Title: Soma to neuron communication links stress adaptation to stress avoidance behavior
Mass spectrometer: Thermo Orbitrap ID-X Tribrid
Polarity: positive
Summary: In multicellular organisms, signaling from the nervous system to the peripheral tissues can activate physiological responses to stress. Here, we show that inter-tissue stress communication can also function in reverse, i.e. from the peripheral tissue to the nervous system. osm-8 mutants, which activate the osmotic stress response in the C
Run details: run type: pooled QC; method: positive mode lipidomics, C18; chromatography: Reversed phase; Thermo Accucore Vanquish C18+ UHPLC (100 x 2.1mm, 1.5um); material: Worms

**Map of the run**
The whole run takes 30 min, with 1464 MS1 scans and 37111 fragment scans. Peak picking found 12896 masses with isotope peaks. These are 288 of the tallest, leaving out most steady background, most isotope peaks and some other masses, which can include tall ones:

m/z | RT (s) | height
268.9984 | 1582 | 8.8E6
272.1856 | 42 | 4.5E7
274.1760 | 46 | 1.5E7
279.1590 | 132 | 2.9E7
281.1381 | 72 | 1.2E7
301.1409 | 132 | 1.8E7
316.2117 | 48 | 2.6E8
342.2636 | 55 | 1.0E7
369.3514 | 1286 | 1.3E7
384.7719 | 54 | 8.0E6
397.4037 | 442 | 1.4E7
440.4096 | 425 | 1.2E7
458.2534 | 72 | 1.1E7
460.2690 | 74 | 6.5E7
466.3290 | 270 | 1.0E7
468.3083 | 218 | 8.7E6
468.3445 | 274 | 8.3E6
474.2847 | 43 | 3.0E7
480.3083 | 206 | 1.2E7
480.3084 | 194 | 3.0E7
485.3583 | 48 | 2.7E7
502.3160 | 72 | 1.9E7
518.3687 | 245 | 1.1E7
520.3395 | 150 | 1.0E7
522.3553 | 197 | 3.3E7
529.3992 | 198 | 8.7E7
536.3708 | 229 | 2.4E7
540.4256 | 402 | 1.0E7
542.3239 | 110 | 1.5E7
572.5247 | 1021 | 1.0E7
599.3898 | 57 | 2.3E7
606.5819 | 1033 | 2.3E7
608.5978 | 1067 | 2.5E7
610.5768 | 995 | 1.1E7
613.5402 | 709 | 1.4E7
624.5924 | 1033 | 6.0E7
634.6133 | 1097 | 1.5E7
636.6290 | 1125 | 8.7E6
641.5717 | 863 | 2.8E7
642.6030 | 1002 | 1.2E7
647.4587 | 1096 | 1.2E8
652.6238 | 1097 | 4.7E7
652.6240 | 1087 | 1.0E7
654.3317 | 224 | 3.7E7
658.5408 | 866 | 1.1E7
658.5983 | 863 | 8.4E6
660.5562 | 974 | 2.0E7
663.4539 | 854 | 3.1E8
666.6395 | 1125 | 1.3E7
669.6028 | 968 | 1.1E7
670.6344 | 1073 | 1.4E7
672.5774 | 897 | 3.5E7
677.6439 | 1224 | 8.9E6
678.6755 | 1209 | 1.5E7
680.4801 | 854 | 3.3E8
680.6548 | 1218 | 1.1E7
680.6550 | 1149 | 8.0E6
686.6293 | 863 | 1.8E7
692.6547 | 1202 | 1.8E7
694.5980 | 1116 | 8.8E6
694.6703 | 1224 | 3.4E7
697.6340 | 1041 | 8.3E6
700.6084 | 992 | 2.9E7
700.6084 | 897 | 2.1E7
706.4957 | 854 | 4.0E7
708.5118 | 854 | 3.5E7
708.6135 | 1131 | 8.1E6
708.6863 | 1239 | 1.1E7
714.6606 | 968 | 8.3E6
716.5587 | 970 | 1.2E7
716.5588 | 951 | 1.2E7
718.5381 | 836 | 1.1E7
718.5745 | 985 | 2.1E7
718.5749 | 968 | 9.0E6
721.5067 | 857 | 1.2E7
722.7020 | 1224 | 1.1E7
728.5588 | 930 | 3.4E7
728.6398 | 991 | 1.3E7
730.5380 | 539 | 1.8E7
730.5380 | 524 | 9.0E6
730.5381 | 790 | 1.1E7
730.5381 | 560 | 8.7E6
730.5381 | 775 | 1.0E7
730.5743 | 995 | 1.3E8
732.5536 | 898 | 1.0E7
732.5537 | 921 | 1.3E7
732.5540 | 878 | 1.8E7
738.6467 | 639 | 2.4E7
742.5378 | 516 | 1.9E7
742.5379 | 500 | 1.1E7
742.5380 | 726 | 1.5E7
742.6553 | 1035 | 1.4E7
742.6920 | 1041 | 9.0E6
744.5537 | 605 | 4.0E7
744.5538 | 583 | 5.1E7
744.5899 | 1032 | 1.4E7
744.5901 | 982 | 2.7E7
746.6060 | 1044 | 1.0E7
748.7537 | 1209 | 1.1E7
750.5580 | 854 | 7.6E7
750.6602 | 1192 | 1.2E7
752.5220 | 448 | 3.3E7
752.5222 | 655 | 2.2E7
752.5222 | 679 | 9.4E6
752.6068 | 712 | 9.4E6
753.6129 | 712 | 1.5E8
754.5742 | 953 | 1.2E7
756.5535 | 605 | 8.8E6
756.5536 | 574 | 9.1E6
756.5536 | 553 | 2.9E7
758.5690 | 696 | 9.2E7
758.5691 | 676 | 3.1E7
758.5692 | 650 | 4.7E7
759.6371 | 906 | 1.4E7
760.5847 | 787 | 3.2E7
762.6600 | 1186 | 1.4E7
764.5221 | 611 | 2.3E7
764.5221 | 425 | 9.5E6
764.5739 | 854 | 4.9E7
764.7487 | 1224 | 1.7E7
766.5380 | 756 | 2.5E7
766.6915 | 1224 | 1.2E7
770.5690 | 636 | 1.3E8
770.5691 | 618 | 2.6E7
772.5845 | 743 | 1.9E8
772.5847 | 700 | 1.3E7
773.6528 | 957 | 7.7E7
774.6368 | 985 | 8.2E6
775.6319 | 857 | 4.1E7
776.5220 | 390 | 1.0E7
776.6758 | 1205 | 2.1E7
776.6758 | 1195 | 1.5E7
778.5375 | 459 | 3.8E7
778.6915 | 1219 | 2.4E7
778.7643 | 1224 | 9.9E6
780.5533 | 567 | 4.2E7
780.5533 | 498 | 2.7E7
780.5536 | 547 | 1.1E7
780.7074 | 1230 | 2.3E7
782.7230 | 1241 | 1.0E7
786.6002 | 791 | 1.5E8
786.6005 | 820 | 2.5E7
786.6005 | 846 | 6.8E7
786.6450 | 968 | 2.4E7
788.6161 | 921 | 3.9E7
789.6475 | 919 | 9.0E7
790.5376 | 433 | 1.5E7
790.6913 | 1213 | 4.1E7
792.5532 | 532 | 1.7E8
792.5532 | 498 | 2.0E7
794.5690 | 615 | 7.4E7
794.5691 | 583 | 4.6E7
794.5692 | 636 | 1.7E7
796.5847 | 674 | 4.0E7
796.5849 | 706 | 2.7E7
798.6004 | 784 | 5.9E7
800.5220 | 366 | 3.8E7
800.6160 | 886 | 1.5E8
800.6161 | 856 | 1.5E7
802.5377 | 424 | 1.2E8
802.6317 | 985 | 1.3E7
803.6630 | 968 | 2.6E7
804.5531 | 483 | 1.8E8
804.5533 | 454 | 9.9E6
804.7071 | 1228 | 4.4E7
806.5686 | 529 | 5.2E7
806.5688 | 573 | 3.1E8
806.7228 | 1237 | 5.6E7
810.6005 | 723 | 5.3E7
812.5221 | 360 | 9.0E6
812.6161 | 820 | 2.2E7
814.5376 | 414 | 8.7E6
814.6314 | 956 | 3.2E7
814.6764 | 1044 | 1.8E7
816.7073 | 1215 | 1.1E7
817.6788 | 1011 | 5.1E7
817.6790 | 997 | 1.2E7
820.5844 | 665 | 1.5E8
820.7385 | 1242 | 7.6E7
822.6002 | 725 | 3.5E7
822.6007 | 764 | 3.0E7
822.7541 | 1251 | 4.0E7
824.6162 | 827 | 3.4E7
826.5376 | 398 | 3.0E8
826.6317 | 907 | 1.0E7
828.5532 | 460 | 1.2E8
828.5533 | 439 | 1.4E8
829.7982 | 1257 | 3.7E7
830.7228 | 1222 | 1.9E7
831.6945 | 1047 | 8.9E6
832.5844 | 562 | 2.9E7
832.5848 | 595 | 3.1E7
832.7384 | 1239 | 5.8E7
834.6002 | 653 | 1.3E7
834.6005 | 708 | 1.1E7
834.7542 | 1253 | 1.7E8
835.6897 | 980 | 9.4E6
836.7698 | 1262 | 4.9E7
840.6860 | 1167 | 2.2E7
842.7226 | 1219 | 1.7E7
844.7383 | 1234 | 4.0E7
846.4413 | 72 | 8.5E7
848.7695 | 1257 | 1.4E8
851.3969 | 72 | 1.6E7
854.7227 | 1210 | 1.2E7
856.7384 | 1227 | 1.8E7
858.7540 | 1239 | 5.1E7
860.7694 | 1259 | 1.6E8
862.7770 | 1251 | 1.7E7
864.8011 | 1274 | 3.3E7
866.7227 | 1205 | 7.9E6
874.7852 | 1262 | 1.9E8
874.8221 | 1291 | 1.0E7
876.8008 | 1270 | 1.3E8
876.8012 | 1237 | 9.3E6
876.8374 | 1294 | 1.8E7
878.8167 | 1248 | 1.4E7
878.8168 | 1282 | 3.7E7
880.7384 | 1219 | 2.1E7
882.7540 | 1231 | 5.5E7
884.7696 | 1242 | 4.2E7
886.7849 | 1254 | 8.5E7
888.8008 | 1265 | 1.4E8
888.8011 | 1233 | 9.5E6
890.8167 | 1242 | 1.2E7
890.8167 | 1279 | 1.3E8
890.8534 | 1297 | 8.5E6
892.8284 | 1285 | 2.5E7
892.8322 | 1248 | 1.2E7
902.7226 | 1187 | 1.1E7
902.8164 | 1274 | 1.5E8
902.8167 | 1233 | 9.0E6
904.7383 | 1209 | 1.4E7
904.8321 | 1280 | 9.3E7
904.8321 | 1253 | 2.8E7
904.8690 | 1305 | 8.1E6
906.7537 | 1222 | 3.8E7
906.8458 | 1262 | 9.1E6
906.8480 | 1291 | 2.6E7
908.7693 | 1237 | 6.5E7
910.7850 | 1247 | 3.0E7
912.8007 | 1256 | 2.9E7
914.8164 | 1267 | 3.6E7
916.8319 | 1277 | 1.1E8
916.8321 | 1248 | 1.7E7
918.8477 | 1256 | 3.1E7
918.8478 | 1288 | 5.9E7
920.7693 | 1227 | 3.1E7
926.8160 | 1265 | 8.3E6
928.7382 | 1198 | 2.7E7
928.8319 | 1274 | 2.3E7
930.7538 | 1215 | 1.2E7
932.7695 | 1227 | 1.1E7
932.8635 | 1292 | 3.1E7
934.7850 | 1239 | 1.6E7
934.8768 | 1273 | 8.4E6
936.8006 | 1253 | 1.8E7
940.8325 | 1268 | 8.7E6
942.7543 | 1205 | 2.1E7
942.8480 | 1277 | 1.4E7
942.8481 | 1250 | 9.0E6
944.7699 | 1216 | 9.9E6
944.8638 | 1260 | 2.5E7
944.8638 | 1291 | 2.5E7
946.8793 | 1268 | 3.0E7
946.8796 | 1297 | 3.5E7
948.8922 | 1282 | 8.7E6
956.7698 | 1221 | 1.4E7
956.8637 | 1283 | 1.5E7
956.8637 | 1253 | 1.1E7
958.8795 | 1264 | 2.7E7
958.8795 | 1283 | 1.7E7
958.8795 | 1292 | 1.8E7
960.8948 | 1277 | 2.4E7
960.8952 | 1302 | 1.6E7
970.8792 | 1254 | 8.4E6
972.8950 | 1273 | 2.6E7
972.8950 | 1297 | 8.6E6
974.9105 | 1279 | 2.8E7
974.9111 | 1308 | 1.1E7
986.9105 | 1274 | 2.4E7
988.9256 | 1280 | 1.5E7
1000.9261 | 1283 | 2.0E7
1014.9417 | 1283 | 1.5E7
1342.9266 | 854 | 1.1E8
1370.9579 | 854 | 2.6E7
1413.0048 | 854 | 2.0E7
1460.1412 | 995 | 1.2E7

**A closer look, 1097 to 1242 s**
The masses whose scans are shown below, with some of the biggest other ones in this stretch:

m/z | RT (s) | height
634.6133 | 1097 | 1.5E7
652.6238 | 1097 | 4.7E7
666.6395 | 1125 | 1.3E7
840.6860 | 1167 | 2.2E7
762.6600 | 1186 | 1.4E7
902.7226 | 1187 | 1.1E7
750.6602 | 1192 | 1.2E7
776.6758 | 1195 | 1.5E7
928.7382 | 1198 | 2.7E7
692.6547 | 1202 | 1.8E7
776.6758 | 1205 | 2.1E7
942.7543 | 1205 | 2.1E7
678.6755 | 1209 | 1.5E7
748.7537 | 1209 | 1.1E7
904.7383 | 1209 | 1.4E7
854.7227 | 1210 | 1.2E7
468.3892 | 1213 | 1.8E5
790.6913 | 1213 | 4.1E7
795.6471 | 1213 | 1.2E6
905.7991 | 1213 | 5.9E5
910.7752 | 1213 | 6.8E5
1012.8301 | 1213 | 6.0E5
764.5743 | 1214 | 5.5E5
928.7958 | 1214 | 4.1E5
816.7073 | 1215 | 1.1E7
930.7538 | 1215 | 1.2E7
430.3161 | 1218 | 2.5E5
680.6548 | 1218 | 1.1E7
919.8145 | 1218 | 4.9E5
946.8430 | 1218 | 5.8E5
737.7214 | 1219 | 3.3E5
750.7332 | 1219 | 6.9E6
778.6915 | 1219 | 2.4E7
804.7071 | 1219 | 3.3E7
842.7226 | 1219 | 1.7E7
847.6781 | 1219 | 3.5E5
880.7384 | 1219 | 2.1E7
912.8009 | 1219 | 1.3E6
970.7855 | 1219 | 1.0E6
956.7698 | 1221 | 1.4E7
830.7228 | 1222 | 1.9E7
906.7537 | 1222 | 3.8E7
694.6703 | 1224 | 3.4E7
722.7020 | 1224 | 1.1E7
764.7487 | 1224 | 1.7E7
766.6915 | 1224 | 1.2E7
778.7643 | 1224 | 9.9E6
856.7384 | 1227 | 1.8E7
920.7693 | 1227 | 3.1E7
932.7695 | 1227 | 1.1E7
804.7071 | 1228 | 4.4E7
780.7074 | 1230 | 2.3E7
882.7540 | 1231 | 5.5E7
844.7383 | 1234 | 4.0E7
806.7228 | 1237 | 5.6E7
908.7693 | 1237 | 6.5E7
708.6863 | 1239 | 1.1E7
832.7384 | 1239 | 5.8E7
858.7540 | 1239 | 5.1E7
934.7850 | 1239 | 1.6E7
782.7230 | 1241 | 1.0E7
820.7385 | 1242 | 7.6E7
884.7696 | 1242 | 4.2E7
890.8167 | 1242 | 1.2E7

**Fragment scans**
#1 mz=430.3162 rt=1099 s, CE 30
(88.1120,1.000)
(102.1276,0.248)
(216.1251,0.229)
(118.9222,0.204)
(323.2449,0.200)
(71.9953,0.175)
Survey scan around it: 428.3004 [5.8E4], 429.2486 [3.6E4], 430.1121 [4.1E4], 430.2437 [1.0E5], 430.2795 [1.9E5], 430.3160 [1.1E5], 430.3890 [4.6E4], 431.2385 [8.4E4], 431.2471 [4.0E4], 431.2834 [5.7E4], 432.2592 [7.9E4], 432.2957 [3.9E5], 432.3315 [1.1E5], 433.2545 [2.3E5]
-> By mass alone: 102.1276 C6H16N+, 88.1120 C5H14N+. Candidate ion formulas, none certain: C23H44NO6+ 0.12. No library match. The spectrum may be mixed.

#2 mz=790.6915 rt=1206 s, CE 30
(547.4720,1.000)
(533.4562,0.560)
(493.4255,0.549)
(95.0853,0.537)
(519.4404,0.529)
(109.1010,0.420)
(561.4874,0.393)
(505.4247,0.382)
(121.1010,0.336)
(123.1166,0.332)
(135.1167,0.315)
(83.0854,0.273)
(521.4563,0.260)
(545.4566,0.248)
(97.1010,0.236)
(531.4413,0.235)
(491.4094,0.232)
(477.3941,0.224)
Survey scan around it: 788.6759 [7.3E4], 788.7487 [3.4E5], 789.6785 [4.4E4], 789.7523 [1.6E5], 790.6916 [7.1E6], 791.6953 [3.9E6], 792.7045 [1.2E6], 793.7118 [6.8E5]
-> Lipid: TG 46:3 (C49H88O6, [M+NH4]+).
Peaks:
- 83.0854 C6H11+
- 95.0853 C7H11+
- 97.1010 C7H13+
- 109.1010 C8H13+
- 121.1010 C9H13+
- 123.1166 C9H15+
- 135.1167 C10H15+
- 477.3941 C30H53O4+
- 491.4094 C31H55O4+
- 493.4255 C31H57O4+
- 505.4247 C32H57O4+
- 519.4404 C33H59O4+
- 521.4563 C33H61O4+
- 531.4413 C34H59O4+
- 533.4562 C34H61O4+
- 545.4566 C35H61O4+
- 547.4720 C35H63O4+
- 561.4874 C36H65O4+

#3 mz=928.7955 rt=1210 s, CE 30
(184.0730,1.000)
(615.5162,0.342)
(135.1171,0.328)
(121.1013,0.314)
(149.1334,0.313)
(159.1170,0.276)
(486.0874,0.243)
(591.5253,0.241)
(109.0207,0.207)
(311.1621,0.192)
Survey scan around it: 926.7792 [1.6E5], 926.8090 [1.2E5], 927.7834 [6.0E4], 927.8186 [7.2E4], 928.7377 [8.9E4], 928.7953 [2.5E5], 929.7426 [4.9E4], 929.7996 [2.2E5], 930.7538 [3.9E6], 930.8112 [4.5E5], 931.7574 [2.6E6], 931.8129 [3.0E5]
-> By mass alone: 159.1170 C12H15+, 121.1013 C9H13+. No confident formula. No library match.

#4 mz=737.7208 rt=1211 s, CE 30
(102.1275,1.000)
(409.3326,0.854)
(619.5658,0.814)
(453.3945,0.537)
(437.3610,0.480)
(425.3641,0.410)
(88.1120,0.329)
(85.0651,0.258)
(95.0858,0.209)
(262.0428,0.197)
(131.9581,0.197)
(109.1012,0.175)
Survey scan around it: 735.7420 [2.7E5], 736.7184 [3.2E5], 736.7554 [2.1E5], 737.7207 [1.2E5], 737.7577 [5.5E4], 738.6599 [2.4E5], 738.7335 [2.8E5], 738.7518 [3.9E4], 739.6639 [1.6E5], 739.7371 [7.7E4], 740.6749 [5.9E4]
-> Best ion formula, uncertain: C47H94NO4+. The selected precursor is its M+1 isotope peak.

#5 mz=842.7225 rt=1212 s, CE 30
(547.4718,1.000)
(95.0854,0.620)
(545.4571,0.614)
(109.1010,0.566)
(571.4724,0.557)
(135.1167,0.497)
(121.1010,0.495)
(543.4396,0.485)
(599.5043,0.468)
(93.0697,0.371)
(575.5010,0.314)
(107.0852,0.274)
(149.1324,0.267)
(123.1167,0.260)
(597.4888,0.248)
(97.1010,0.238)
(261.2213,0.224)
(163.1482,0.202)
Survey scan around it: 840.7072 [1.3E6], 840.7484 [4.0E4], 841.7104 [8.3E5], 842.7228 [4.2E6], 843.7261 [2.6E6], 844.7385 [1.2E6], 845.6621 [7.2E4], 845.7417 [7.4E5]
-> Lipid: TG 50:5 (C53H92O6, [M+NH4]+).
Peaks:
- 93.0697 C7H9+
- 95.0854 C7H11+
- 97.1010 C7H13+
- 107.0852 C8H11+
- 109.1010 C8H13+
- 121.1010 C9H13+
- 123.1167 C9H15+
- 135.1167 C10H15+
- 149.1324 C11H17+
- 163.1482 C12H19+
- 261.2213 C18H29O+
- 543.4396 C35H59O4+
- 545.4571 C35H61O4+
- 547.4718 C35H63O4+
- 571.4724 C37H63O4+
- 575.5010 C37H67O4+

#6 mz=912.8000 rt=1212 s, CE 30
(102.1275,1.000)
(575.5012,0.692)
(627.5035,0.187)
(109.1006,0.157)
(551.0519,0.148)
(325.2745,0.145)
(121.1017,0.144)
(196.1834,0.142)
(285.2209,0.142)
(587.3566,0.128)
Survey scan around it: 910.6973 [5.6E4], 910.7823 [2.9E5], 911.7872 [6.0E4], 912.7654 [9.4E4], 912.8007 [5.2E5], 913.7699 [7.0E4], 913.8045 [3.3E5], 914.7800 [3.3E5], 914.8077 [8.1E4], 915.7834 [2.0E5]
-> Best ion formula, uncertain: C58H106NO6+. Confidence 0.77.
Peaks:
- 109.1006 C8H13+
- 121.1017 C9H13+
- 285.2209 C20H29O+
- 575.5012 C37H67O4+

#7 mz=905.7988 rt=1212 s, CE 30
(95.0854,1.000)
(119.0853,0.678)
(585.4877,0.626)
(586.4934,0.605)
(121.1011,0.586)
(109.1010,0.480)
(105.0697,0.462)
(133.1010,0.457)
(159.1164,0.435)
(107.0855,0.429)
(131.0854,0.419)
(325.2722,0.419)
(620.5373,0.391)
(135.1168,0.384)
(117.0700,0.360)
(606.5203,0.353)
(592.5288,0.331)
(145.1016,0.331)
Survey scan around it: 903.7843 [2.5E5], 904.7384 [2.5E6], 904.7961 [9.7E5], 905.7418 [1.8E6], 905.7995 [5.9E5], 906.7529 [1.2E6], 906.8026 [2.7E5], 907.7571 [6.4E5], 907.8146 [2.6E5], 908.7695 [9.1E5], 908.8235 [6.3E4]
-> The ion is C56H106NO7+. Confidence 0.94. Likely class: Glycerolipids. The selected precursor is its M+1 isotope peak. The spectrum may be mixed.

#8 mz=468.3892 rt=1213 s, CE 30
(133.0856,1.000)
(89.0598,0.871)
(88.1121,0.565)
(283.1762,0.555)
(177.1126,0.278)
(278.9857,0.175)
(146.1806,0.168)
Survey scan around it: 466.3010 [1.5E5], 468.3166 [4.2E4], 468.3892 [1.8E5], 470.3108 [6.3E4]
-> Best ion formula, uncertain: C24H54NO7+. Confidence 0.77. Likely class: Organooxygen compounds.

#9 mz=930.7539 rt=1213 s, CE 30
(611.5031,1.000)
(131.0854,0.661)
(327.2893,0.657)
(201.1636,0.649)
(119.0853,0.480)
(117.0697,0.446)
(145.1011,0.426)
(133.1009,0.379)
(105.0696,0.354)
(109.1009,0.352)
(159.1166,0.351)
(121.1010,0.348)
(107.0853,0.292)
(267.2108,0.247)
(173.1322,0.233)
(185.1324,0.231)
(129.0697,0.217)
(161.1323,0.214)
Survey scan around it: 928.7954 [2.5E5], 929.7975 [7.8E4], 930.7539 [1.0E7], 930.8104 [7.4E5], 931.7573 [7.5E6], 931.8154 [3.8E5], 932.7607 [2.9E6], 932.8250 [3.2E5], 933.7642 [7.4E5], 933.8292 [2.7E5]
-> Level 3: TG 57:10 | C60H96O6 | [M+NH4]+.
Peaks:
- 105.0696 C8H9+
- 107.0853 C8H11+
- 109.1009 C8H13+
- 117.0697 C9H9+
- 119.0853 C9H11+
- 121.1010 C9H13+
- 129.0697 C10H9+
- 131.0854 C10H11+
- 133.1009 C10H13+
- 145.1011 C11H13+
- 159.1166 C12H15+
- 161.1323 C12H17+
- 173.1322 C13H17+
- 185.1324 C14H17+
- 201.1636 C15H21+
- 267.2108 C20H27+
- 327.2893 C20H39O3+
- 611.5031 C40H67O4+

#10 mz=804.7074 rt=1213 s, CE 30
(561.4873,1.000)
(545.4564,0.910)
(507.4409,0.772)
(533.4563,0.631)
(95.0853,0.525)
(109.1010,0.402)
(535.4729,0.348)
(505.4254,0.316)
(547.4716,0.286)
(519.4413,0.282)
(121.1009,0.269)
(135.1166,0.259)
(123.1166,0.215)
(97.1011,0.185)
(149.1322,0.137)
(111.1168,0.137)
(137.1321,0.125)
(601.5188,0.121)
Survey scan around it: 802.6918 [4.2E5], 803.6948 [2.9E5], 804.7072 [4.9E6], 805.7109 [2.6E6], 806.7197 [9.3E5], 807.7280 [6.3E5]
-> Lipid: TG 47:3 (C50H90O6, [M+NH4]+). Sum composition; the individual chains are not resolved.
Peaks:
- 95.0853 C7H11+
- 97.1011 C7H13+
- 109.1010 C8H13+
- 111.1168 C8H15+
- 121.1009 C9H13+
- 123.1166 C9H15+
- 135.1166 C10H15+
- 137.1321 C10H17+
- 149.1322 C11H17+
- 505.4254 C32H57O4+
- 507.4409 C32H59O4+
- 519.4413 C33H59O4+
- 533.4563 C34H61O4+
- 545.4564 C35H61O4+
- 547.4716 C35H63O4+
- 561.4873 C36H65O4+
- 601.5188 C39H69O4+

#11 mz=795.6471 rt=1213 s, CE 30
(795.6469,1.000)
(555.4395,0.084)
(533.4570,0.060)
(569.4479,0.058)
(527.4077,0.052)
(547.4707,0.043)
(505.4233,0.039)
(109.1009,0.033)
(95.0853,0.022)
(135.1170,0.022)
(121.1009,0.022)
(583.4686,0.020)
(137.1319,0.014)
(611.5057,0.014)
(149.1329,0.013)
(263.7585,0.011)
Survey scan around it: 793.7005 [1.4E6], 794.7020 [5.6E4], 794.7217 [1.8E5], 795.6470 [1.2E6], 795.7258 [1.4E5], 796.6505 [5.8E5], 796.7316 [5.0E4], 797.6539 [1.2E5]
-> Elutes with scan 2, and together they fit one molecule, C49H88O6, as [M+NH4]+ there and [M+Na]+ here. That would make the ion C49H88NaO6+.
Peaks:
- 95.0853 C7H11+
- 109.1009 C8H13+
- 121.1009 C9H13+
- 135.1170 C10H15+
- 137.1319 C10H17+
- 149.1329 C11H17+
- 533.4570 C34H61O4+
- 547.4707 C35H63O4+
- 555.4395 C36H59O4+
- 583.4686 C36H64NaO4+
- 795.6469 C49H88NaO6+ (precursor)

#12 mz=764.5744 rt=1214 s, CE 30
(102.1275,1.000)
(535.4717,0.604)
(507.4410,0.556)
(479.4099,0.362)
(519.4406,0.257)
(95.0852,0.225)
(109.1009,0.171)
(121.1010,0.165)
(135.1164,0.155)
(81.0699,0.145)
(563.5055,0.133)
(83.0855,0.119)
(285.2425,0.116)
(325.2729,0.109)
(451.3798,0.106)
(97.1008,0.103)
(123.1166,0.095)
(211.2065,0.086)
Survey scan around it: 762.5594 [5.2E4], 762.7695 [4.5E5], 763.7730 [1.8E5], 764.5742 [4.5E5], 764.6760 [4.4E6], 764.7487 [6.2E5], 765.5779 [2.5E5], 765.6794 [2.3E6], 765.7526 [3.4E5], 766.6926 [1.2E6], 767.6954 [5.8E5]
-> By mass alone: 135.1164 C10H15+, 123.1166 C9H15+, 121.1010 C9H13+, 109.1009 C8H13+, 102.1275 C6H16N+, 97.1008 C7H13+, 95.0852 C7H11+, 83.0855 C6H11+, 81.0699 C6H9+. No confident formula. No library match. The spectrum may be mixed.

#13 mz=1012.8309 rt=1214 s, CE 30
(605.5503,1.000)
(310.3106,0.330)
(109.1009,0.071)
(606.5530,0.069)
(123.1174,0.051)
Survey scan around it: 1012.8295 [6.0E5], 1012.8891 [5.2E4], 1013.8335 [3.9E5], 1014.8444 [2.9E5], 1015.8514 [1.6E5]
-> Likely formula C59H114NO9P ([M+H]+, ion C59H115NO9P+). Confidence 0.95. Likely class: Glycerophospholipids.
Structure candidates for C59H114NO9P [M+H]+, most likely first:
- CCCCCCCCC=CCCCCCCCC(=O)OC(COC(=O)CCCCCCCCCCCCCCCCC)COP(=O)(O)OCCNC(=O)CCCCCCCCCCCCCCCCC (0.45)
- CCCCCCCCC=CCCCCCCCCCCCCCCCC(=O)OC(COC(=O)CCCCCCCCC)COP(=O)(O)OCCNC(=O)CCCCCCCCCCCCCCCCC (0.03)
- none of these (0.52)
Peaks:
- 109.1009 C8H13+
- 123.1174 C9H15+
- 310.3106 C20H40NO+
- 605.5503 C39H73O4+

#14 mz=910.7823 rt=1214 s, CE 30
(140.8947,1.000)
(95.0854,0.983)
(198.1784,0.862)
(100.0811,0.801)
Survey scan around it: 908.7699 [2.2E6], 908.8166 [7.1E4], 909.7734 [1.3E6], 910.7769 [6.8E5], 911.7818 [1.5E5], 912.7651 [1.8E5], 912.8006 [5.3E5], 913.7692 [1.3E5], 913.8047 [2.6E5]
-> Best ion formula, uncertain: C58H104NO6+. A better scan would help confirm this.

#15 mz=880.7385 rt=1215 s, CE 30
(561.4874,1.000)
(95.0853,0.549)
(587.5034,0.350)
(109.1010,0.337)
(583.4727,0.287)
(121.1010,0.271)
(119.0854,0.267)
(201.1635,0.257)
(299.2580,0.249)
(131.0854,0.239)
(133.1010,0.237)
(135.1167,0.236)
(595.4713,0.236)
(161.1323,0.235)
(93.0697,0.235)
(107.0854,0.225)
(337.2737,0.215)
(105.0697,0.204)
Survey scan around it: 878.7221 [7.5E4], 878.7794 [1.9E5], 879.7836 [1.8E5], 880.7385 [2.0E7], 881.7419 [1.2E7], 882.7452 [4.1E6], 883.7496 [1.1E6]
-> Lipid: TG 53:7 (C56H94O6, [M+NH4]+). Sum composition; the individual chains are not resolved.
Peaks:
- 93.0697 C7H9+
- 95.0853 C7H11+
- 105.0697 C8H9+
- 107.0854 C8H11+
- 109.1010 C8H13+
- 119.0854 C9H11+
- 121.1010 C9H13+
- 131.0854 C10H11+
- 133.1010 C10H13+
- 135.1167 C10H15+
- 161.1323 C12H17+
- 201.1635 C15H21+
- 299.2580 C18H35O3+
- 337.2737 C21H37O3+
- 561.4874 C36H65O4+
- 583.4727 C38H63O4+
- 587.5034 C38H67O4+
- 595.4713 C39H63O4+

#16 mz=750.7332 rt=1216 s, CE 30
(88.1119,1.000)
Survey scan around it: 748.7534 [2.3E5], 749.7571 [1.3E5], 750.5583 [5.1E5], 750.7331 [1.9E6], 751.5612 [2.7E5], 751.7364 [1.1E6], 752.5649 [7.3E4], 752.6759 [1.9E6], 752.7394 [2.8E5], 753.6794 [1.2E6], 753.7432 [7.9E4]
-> Best ion formula, uncertain: C48H96NO4+. A better scan would help confirm this. Confidence 0.84.

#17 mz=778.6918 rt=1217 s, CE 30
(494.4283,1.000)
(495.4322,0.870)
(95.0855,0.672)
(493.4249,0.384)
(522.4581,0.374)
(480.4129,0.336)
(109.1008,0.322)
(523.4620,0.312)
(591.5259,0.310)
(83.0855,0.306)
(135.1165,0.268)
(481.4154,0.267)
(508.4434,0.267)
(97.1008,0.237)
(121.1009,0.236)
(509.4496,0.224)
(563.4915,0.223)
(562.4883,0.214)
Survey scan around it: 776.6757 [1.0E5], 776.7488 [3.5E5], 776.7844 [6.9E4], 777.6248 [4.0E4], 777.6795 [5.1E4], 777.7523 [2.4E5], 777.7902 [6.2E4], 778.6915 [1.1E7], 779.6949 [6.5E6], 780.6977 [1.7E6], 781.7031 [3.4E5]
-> The ion is C48H92NO6+.

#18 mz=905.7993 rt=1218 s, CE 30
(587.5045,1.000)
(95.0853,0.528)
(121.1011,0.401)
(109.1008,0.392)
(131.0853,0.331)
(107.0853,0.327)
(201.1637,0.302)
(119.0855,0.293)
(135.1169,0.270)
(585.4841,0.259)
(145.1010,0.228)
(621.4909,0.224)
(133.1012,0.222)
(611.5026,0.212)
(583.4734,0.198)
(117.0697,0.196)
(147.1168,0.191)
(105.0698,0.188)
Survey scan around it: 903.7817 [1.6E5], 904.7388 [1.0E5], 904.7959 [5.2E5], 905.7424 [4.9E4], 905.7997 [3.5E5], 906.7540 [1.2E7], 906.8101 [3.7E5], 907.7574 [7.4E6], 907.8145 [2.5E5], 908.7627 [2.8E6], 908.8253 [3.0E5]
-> The ion is C56H106NO7+. Confidence 0.94. Likely class: Glycerolipids. The selected precursor is its M+1 isotope peak.

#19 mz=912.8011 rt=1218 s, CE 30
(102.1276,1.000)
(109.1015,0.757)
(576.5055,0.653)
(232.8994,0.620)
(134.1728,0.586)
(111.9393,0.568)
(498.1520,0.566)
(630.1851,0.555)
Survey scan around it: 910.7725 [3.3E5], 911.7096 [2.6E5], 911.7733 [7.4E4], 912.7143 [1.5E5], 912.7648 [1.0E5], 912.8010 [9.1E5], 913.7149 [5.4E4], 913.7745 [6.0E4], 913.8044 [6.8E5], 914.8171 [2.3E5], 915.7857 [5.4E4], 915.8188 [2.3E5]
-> Best ion formula, uncertain: C58H106NO6+.

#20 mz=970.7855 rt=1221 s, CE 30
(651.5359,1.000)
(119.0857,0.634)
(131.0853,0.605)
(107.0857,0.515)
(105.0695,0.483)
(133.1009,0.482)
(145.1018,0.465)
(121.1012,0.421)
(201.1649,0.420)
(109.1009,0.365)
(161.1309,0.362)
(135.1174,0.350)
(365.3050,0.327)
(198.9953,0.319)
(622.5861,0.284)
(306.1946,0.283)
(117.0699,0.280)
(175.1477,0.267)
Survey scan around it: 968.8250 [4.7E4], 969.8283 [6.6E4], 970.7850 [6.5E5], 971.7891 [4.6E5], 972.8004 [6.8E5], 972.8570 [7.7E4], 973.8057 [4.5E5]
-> The ion is C63H104NO6+. Confidence 0.99. Likely class: Glycerolipids.
Peaks:
- 105.0695 C8H9+
- 107.0857 C8H11+
- 109.1009 C8H13+
- 117.0699 C9H9+
- 119.0857 C9H11+
- 121.1012 C9H13+
- 131.0853 C10H11+
- 133.1009 C10H13+
- 135.1174 C10H15+
- 145.1018 C11H13+
- 175.1477 C13H19+
- 365.3050 C23H41O3+
- 651.5359 C46H69NO+•

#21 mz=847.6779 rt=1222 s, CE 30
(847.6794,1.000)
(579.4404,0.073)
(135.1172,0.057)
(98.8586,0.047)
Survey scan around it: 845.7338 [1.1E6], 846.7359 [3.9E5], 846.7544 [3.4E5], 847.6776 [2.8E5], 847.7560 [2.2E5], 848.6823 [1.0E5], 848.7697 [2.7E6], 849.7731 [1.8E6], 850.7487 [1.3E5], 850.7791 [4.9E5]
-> Comes out with scan 5, and together they fit one molecule, C53H92O6, as [M+NH4]+ there and [M+Na]+ here. The ion is then C53H92NaO6+.
Peaks:
- 135.1172 C10H15+
- 579.4404 C38H59O4+
- 847.6794 C53H92NaO6+ (precursor)

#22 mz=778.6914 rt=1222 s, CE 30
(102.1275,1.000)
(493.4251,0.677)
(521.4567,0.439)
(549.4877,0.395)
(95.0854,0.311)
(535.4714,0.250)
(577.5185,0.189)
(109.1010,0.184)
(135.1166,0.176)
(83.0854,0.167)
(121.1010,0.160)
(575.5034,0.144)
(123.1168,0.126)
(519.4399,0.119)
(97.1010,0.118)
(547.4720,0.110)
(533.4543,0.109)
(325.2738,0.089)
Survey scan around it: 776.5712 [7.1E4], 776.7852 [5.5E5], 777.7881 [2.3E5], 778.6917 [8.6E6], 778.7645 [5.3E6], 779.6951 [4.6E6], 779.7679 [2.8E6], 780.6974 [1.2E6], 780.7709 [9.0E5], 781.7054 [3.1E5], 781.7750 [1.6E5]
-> The ion is C48H92NO6+. Confidence 1.00. Likely class: Glycerolipids.
Peaks:
- 83.0854 C6H11+
- 95.0854 C7H11+
- 97.1010 C7H13+
- 109.1010 C8H13+
- 121.1010 C9H13+
- 123.1168 C9H15+
- 135.1166 C10H15+
- 325.2738 C20H37O3+
- 493.4251 C31H57O4+
- 519.4399 C33H59O4+
- 521.4567 C33H61O4+
- 533.4543 C34H61O4+
- 535.4714 C34H63O4+
- 547.4720 C35H63O4+
- 549.4877 C35H65O4+
- 575.5034 C37H67O4+
- 577.5185 C37H69O4+

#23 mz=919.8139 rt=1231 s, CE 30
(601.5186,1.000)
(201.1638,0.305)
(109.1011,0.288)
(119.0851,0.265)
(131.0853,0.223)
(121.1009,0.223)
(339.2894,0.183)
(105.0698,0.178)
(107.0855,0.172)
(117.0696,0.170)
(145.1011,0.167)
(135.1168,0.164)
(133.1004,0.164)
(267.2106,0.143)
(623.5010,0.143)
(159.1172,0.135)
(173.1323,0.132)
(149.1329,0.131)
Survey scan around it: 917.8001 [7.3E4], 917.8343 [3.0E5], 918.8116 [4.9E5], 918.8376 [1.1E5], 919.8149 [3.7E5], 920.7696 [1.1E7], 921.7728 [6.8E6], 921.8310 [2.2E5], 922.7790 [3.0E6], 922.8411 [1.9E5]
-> Best ion formula, uncertain: C57H108NO7+.

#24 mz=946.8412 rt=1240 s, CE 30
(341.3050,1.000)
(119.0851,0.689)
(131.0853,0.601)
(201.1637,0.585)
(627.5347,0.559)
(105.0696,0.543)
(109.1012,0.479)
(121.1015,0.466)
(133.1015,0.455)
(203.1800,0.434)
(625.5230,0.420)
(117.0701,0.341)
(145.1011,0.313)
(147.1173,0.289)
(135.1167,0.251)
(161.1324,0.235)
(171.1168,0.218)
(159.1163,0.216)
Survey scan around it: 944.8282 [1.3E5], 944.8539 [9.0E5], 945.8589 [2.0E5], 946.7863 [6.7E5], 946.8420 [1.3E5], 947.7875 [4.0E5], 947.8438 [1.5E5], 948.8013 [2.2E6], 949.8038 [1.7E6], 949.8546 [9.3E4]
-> By mass alone: 171.1168 C13H15+, 161.1324 C12H17+, 159.1163 C12H15+, 145.1011 C11H13+, 135.1167 C10H15+, 131.0853 C10H11+, 119.0851 C9H11+, 117.0701 C9H9+, 109.1012 C8H13+, 105.0696 C8H9+. No confident formula. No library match. The spectrum may be mixed.

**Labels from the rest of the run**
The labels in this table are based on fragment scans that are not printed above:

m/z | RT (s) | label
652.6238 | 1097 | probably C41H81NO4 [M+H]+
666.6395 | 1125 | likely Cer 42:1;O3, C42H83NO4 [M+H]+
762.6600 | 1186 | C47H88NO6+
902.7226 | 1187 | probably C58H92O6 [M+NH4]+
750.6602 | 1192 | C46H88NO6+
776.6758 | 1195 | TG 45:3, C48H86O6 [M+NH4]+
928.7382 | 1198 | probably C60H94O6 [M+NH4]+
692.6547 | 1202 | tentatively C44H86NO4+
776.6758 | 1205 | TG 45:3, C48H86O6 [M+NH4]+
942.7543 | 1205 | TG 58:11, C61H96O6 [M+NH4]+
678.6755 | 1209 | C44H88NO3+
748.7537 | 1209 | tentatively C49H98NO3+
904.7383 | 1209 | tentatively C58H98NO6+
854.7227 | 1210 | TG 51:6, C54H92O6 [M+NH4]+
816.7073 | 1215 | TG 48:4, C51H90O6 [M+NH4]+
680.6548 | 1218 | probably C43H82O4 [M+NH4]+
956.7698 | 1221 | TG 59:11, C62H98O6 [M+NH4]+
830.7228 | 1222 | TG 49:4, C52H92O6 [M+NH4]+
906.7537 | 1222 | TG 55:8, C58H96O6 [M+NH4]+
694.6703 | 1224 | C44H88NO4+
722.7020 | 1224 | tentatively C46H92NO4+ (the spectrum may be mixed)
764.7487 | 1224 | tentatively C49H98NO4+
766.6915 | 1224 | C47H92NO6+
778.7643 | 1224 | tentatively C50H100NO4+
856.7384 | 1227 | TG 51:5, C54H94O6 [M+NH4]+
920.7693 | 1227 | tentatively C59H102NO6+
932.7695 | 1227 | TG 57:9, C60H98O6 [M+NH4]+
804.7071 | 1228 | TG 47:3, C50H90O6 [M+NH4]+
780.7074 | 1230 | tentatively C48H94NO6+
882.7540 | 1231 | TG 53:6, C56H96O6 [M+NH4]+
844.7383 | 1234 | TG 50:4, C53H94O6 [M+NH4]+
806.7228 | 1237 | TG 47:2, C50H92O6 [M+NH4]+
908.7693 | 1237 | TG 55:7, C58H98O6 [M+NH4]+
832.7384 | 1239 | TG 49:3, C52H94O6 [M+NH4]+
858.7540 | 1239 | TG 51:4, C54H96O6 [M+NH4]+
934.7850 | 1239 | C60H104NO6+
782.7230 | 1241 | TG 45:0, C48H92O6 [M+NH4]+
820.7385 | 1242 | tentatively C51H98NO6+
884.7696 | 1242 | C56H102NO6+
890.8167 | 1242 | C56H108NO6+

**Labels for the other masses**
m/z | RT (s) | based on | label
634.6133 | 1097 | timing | probably [M+H-H2O]+ of the molecule that gives 652.6238 (C41H81NO4)
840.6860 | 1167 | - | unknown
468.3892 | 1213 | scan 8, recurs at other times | tentatively C24H54NO7+ (perhaps background, or a peak's tail)
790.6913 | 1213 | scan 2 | TG 46:3, C49H88O6 [M+NH4]+
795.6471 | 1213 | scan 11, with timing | probably [M+Na]+ of the molecule that gives 790.6913 (TG 46:3)
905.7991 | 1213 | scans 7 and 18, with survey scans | probably an isotope peak of 904.7957
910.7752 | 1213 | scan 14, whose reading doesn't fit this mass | unknown
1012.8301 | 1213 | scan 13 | probably C59H114NO9P [M+H]+
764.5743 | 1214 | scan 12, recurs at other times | unknown (perhaps background, or a peak's tail)
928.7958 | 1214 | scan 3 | unknown
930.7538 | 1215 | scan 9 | TG 57:10, C60H96O6 [M+NH4]+
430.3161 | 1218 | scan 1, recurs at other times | unknown (perhaps background, or a peak's tail)
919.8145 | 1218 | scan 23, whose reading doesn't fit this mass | unknown
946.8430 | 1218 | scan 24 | unknown
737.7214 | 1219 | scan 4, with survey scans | probably an isotope peak of 736.7183
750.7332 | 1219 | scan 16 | tentatively C48H96NO4+
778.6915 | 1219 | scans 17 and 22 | probably C48H92NO6+
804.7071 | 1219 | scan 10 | TG 47:3, C50H90O6 [M+NH4]+
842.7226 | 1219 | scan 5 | TG 50:5, C53H92O6 [M+NH4]+
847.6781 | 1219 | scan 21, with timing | probably [M+Na]+ of the molecule that gives 842.7226 (TG 50:5)
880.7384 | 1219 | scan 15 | TG 53:7, C56H94O6 [M+NH4]+
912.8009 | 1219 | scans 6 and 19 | tentatively C58H106NO6+
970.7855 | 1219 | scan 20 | C63H104NO6+
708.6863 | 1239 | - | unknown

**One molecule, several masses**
- At 1097 s, 2 masses probably come from one molecule, C41H81NO4: 652.6238 [M+H]+ and 634.6133 [M+H-H2O]+.
- At 1213 s, 2 masses probably come from one molecule, TG 46:3 (C49H88O6): 790.6913 [M+NH4]+ and 795.6471 [M+Na]+.
- At 1219 s, 2 masses probably come from one molecule, TG 50:5 (C53H92O6): 842.7226 [M+NH4]+ and 847.6781 [M+Na]+.